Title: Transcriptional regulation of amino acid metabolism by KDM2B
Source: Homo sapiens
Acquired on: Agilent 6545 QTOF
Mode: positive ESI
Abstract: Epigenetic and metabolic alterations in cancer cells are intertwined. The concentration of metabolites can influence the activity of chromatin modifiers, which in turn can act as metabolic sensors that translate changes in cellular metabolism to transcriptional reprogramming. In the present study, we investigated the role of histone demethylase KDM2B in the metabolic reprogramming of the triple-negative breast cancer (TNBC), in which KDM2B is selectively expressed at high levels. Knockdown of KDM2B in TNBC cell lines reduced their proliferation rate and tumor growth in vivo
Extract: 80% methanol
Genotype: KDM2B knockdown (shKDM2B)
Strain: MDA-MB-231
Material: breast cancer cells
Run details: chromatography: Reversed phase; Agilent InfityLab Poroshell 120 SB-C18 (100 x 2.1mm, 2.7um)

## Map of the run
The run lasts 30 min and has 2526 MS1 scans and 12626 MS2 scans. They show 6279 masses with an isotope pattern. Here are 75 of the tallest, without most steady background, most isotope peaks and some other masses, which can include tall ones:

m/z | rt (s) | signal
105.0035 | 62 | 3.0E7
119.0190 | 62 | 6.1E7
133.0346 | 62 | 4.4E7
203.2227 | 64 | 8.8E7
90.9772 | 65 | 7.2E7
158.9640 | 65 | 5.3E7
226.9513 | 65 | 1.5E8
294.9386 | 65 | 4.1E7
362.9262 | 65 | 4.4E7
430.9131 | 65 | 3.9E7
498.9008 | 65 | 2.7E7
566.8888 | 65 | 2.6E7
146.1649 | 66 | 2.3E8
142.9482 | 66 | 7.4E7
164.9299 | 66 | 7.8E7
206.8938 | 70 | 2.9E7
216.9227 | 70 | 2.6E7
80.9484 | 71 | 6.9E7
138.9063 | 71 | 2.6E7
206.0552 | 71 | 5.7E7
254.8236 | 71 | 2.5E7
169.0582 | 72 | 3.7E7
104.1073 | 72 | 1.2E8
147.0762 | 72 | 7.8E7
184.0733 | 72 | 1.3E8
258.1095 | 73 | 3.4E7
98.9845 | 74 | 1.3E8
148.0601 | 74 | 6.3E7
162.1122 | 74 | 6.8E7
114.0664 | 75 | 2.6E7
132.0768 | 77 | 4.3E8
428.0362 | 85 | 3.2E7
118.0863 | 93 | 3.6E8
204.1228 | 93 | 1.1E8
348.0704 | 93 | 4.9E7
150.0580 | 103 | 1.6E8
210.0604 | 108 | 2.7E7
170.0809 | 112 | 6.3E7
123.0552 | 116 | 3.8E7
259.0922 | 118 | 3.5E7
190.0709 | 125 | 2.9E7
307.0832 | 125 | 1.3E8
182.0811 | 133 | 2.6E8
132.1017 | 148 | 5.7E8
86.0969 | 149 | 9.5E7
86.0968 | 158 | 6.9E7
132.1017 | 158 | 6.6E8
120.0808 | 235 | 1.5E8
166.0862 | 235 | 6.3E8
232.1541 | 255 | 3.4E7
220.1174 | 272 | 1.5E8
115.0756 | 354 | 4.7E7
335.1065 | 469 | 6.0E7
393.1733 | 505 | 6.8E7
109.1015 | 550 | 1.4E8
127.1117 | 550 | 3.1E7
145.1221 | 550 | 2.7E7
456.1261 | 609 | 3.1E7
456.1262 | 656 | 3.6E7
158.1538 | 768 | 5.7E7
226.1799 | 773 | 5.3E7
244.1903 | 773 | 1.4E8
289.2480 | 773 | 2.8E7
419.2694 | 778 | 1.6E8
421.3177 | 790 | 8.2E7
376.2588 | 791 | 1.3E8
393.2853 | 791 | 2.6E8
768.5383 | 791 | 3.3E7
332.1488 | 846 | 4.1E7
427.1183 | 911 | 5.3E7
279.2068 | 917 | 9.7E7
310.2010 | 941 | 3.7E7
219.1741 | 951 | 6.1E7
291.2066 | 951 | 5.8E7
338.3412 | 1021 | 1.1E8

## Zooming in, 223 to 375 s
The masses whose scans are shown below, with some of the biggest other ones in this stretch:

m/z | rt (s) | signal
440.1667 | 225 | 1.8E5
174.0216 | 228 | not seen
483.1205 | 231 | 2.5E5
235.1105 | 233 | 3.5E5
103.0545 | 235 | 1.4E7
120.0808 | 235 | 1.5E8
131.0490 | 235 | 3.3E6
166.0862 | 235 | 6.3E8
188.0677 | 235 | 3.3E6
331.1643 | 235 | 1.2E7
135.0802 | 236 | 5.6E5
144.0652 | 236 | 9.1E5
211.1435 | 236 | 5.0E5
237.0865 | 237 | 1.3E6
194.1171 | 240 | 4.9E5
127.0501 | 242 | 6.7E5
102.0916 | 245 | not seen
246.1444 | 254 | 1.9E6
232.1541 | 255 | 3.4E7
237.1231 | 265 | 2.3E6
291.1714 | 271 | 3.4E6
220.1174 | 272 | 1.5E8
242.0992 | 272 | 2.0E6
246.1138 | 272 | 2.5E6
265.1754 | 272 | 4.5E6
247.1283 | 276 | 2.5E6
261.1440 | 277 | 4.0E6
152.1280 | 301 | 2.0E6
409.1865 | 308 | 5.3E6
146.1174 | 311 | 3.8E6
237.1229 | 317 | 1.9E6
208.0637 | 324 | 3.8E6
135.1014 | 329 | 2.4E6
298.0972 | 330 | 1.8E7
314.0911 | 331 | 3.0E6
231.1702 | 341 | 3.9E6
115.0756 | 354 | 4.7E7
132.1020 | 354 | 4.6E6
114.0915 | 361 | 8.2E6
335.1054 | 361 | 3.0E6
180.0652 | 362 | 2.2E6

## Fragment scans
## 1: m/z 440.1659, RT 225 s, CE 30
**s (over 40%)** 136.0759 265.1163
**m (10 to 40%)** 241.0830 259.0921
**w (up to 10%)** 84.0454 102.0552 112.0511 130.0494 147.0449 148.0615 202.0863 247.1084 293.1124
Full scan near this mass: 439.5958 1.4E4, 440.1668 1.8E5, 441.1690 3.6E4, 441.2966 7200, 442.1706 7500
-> Likely formula C19H25N3O9 ([M+H]+, ion C19H26N3O9+). Confidence 0.99.
Peak formulas, by exact mass:
84.0454 C4H6NO+
102.0552 C4H8NO2+
112.0511 C4H6N3O+
130.0494 C5H8NO3+
136.0759 C8H10NO+
148.0615 C5H10NO4+
202.0863 C12H12NO2+
241.0830 C10H13N2O5+ loss of C9H13NO4
Structure candidates for C19H25N3O9 [M+H]+, most likely first:
0.46 Tyr-Glu-Glu, NC(Cc1ccc(O)cc1)C(=O)NC(CCC(=O)O)C(=O)NC(CCC(=O)O)C(=O)O
0.54 something else

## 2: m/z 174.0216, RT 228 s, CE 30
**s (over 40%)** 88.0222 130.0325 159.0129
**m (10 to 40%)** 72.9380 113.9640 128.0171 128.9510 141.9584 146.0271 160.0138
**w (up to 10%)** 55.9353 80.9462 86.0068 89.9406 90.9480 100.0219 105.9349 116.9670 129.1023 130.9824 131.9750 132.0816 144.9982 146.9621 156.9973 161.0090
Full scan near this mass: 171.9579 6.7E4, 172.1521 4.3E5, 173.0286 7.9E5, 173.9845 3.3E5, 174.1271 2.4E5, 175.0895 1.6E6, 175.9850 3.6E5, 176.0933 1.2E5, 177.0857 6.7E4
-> The ion is C6H8NO3S+. Confidence 0.96.
Peak formulas, by exact mass:
88.0222 C3H6NS+ loss of C3H2O3
100.0219 C4H6NS+ loss of C2H2O3
113.9640 C3NO2S+ loss of C3H8O
128.0171 C5H6NOS+ loss of CH2O2
130.0325 C5H8NOS+ loss of CO2
131.9750 C3H2NO3S+ loss of C3H6
146.0271 C5H8NO2S+ loss of CO

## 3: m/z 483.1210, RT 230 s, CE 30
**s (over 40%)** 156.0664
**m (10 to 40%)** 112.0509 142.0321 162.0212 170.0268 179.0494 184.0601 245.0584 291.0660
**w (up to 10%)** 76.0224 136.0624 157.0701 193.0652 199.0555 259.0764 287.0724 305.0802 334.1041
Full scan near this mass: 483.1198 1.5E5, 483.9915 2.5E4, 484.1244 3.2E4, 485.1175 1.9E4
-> Likely formula C16H26N4O9S2 ([M+H]+, ion C16H27N4O9S2+). Confidence 0.98. Class: Carboxylic acids and derivatives.
Peak formulas, by exact mass:
76.0224 C2H6NS+
112.0509 C4H6N3O+
142.0321 C6H8NOS+
156.0664 C7H10NO3+
184.0601 C6H8N4O3+•
291.0660 C10H15N2O6S+ loss of C6H12N2O3S
334.1041 C15H16N3O6+
Structure candidates for C16H26N4O9S2 [M+H]+, most likely first:
0.22 CC(NC(CCC(=O)NC(CS)C(=O)NCC(=O)O)C(=O)O)C(=O)NC(CS)C(=O)O (in silico)
0.78 something else

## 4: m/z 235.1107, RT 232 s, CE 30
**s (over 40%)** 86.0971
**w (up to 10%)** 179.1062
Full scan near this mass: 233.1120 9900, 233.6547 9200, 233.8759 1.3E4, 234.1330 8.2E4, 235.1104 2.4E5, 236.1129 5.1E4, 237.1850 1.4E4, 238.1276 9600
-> Likely formula C9H18N2O3S ([M+H]+, ion C9H19N2O3S+). Confidence 0.93. Class: Carboxylic acids and derivatives.
Peak formulas, by exact mass:
86.0971 C5H12N+ loss of C4H7NO3S
Structure candidates for C9H18N2O3S [M+H]+, most likely first:
0.19 leucylcysteine, CC(C)CC(N)C(=O)NC(CS)C(=O)O
0.81 something else

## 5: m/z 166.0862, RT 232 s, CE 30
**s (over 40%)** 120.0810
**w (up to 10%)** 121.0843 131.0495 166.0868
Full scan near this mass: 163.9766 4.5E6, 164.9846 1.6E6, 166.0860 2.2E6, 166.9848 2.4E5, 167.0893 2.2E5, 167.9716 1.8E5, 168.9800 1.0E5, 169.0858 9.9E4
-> The ion is C9H12NO2+. Confidence 1.00. Class: Carboxylic acids and derivatives.
Peak formulas, by exact mass:
120.0810 C8H10N+ loss of CH2O2
166.0868 C9H12NO2+ (precursor)

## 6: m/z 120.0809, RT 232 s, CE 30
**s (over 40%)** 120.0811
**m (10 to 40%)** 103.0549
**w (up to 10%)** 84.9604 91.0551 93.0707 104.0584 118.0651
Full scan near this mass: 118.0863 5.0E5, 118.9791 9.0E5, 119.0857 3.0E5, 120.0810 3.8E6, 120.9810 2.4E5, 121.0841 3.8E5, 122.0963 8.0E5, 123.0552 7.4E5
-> Appears at about the same time as scan 5, which has this ion among its fragments, so it may be a piece formed before the scan. From this scan alone: The ion is C8H10N+. Possibly formed in the source. Confidence 1.00.
Peak formulas, by exact mass:
91.0551 C7H7+ loss of CH3N
93.0707 C7H9+ loss of HCN
103.0549 C8H7+ loss of NH3
120.0811 C8H10N+ (precursor)

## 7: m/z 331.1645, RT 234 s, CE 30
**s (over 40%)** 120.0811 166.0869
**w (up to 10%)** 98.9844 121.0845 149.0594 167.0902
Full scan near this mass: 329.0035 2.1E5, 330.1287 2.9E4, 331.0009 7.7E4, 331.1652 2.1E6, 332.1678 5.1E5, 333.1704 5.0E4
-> Elutes with scan 5, and together they fit one molecule, C9H11NO2, as [M+H]+ there and [2M+H]+ here. So this ion is probably C18H23N2O4+.
Peak formulas, by exact mass:
120.0811 C8H10N+
149.0594 C9H9O2+ loss of C9H14N2O2
166.0869 C9H12NO2+ loss of C9H11NO2

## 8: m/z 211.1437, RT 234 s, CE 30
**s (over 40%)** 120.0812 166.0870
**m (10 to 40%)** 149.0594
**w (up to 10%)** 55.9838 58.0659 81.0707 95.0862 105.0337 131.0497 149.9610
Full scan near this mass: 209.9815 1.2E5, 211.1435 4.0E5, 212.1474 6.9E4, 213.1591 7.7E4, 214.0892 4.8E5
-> The ion is C11H19N2O2+. Confidence 1.00.
Peak formulas, by exact mass:
58.0659 C3H8N+ loss of C8H11NO2
81.0707 C6H9+ loss of C5H10N2O2
95.0862 C7H11+ loss of C4H8N2O2
105.0337 C7H5O+
120.0812 C8H10N+ loss of C3H9NO2
166.0870 C9H12NO2+ loss of C2H7N

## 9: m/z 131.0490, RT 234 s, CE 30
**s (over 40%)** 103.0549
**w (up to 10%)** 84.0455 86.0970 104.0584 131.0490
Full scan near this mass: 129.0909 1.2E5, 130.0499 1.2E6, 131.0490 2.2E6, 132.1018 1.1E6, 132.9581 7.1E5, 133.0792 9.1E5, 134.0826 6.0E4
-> The ion is C9H7O+. Confidence 1.00.
Peak formulas, by exact mass:
103.0549 C8H7+ loss of CO
131.0490 C9H7O+ (precursor)

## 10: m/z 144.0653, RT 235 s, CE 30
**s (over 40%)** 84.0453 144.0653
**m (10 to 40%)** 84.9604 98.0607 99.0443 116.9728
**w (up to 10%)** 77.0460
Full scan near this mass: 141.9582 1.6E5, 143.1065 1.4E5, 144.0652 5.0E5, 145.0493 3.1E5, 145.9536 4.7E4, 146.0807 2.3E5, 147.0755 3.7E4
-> The ion is C6H10NO3+. Confidence 1.00.
Peak formulas, by exact mass:
84.0453 C4H6NO+ loss of C2H4O2
98.0607 C5H8NO+ loss of CH2O2
99.0443 C5H7O2+ loss of CH3NO
144.0653 C6H10NO3+ (precursor)
Structure candidates, most likely first:
0.35 Methyl L-pyroglutamate, COC(=O)C1CCC(O)=N1 as [M+H]+
0.05 Glutamic acid gamma methyl ester, COC(=O)CCC(N)C(=O)O as [M+H-H2O]+
0.04 methyl glutamate, COC(=O)C(N)CCC(=O)O as [M+H-H2O]+
0.56 something else

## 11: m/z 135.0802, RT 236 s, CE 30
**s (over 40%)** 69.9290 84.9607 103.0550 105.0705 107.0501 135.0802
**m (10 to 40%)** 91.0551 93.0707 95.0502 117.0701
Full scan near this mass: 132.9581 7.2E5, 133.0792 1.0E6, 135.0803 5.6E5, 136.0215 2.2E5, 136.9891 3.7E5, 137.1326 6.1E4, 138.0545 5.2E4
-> The ion is C9H11O+. Confidence 1.00.
Peak formulas, by exact mass:
91.0551 C7H7+ loss of C2H4O
93.0707 C7H9+ loss of C2H2O
95.0502 C6H7O+ loss of C3H4
103.0550 C8H7+ loss of CH4O
105.0705 C8H9+ loss of CH2O
107.0501 C7H7O+ loss of C2H4
117.0701 C9H9+ loss of H2O
135.0802 C9H11O+ (precursor)

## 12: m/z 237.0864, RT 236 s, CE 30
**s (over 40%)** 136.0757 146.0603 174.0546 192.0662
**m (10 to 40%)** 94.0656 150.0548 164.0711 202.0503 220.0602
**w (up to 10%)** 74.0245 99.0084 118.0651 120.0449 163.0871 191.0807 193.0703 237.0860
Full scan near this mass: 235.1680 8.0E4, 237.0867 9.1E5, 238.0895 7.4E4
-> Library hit: Formylkynurenine; C11H12N2O4; [M+H]+; NC(CC(=O)c1ccccc1NC=O)C(=O)O. Class: Organic oxygen compounds > Organooxygen compounds.
Peak formulas, by exact mass:
74.0245 C2H4NO2+ loss of C9H9NO2
94.0656 C6H8N+ loss of C5H5NO4
99.0084 C4H3O3+ loss of C7H10N2O
118.0651 C8H8N+ loss of C3H5NO4
120.0449 C7H6NO+ loss of C4H7NO3
136.0757 C8H10NO+ loss of C3H3NO3
146.0603 C9H8NO+ loss of C2H5NO3
150.0548 C8H8NO2+ loss of C3H5NO2
163.0871 C9H11N2O+ loss of C2H2O3
164.0711 C9H10NO2+ loss of C2H3NO2
192.0662 C10H10NO3+ loss of CH3NO
202.0503 C11H8NO3+ loss of H2O + NH3
237.0860 C11H13N2O4+ (precursor)

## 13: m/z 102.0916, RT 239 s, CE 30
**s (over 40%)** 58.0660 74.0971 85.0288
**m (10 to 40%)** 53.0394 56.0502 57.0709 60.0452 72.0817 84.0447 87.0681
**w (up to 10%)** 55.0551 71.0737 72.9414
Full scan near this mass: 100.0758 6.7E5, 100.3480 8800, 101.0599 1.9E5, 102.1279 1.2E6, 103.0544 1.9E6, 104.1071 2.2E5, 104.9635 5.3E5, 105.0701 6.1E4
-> The ion is C5H12NO+. Confidence 0.93.
Peak formulas, by exact mass:
53.0394 C4H5+
55.0551 C4H7+ loss of CH5NO
56.0502 C3H6N+ loss of C2H6O
57.0709 C4H9+ loss of CH3NO
58.0660 C3H8N+ loss of C2H4O
60.0452 C2H6NO+ loss of C3H6
72.0817 C4H10N+ loss of CH2O
74.0971 C4H12N+ loss of CO

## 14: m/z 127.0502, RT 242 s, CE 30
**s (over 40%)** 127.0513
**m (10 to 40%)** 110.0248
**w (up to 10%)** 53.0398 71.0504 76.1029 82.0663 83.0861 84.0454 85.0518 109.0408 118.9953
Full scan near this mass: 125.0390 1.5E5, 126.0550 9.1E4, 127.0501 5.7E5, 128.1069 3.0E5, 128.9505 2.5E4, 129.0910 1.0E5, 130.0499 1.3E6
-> Likely formula C5H6N2O2 ([M+H]+, ion C5H7N2O2+). Confidence 0.98. Class: Diazines.
Peak formulas, by exact mass:
53.0398 C4H5+ loss of CH2N2O2
84.0454 C4H6NO+ loss of HNCO
109.0408 C5H5N2O+ loss of H2O
110.0248 C5H4NO2+ loss of NH3
127.0513 C5H7N2O2+ (precursor)
Structure candidates for C5H6N2O2 [M+H]+, most likely first:
0.38 Thymine, Cc1cnc(O)nc1O
0.04 6-methyl-1H-pyrimidine-2,4-dione, Cc1cc(=O)[nH]c(=O)[nH]1
0.03 6-hydroxy-5-methyl-1H-pyrazin-2-one, Cc1ncc(=O)[nH]c1O
0.55 something else

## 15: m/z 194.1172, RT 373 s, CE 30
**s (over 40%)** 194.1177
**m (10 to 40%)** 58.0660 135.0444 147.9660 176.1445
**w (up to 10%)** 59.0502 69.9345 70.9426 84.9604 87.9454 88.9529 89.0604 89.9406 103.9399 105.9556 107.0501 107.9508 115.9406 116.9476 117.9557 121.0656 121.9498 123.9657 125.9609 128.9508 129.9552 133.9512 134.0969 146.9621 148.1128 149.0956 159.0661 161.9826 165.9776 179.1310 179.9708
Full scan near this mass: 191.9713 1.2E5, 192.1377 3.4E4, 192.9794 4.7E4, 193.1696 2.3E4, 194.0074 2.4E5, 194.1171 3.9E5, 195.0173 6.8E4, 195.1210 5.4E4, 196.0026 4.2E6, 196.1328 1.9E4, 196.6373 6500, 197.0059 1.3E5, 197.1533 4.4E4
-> Ion formula probably C11H16NO2+. A better scan would help confirm this.

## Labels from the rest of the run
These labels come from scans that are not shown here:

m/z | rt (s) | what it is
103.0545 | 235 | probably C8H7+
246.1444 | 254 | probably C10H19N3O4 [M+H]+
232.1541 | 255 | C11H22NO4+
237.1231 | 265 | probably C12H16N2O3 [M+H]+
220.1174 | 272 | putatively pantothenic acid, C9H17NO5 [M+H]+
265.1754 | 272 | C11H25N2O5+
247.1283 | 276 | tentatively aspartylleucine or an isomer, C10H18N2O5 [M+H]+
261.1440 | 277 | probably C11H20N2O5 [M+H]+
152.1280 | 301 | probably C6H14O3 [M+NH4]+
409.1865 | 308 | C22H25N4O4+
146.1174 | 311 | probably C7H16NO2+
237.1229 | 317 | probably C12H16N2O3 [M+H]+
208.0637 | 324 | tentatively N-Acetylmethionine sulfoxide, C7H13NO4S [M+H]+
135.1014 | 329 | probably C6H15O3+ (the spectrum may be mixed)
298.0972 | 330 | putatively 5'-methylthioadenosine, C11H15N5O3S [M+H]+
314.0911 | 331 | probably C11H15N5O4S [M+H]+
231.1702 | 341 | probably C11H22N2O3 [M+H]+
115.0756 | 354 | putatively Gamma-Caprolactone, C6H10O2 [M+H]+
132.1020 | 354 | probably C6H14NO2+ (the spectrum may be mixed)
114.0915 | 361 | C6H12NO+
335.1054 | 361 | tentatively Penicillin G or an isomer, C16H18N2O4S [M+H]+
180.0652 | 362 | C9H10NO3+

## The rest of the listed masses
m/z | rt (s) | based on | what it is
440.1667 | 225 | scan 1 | probably C19H25N3O9 [M+H]+
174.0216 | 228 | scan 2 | C6H8NO3S+ (not in the survey scan, so doubtful)
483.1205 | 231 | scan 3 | probably C16H26N4O9S2 [M+H]+
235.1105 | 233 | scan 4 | probably C9H18N2O3S [M+H]+
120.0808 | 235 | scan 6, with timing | C8H10N+, probably an in-source fragment of the molecule that gives 166.0862 (C9H11NO2)
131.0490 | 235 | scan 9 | C9H7O+
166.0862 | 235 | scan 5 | C9H12NO2+, which with 188.0677, 331.1643 and 120.0808 fits [M+H]+ of C9H11NO2
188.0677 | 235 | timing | probably [M+Na]+ of the molecule that gives 166.0862 (C9H11NO2)
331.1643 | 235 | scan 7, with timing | probably [2M+H]+ of the molecule that gives 166.0862 (C9H11NO2)
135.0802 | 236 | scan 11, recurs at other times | C9H11O+ (perhaps background, or a peak's tail)
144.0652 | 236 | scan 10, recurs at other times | C6H10NO3+ (perhaps background, or a peak's tail)
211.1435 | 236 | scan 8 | C11H19N2O2+
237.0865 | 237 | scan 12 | putatively Formylkynurenine, C11H12N2O4 [M+H]+
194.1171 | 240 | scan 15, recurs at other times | tentatively C11H16NO2+ (perhaps background, or a peak's tail)
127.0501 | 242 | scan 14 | probably C5H6N2O2 [M+H]+
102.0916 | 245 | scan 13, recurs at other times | C5H12NO+ (not in the survey scan, so doubtful) (perhaps background, or a peak's tail)
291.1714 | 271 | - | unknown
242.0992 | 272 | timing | probably [M+Na]+ of the molecule that gives 220.1174 (putatively pantothenic acid)
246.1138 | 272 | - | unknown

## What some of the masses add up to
- At 235 s, 4 masses probably come from one molecule, C9H11NO2: 166.0862 [M+H]+, 188.0677 [M+Na]+, 331.1643 [2M+H]+ and 120.0808 fragment.
- At 272 s, 2 masses probably come from one molecule, putatively pantothenic acid (C9H17NO5): 220.1174 [M+H]+ and 242.0992 [M+Na]+.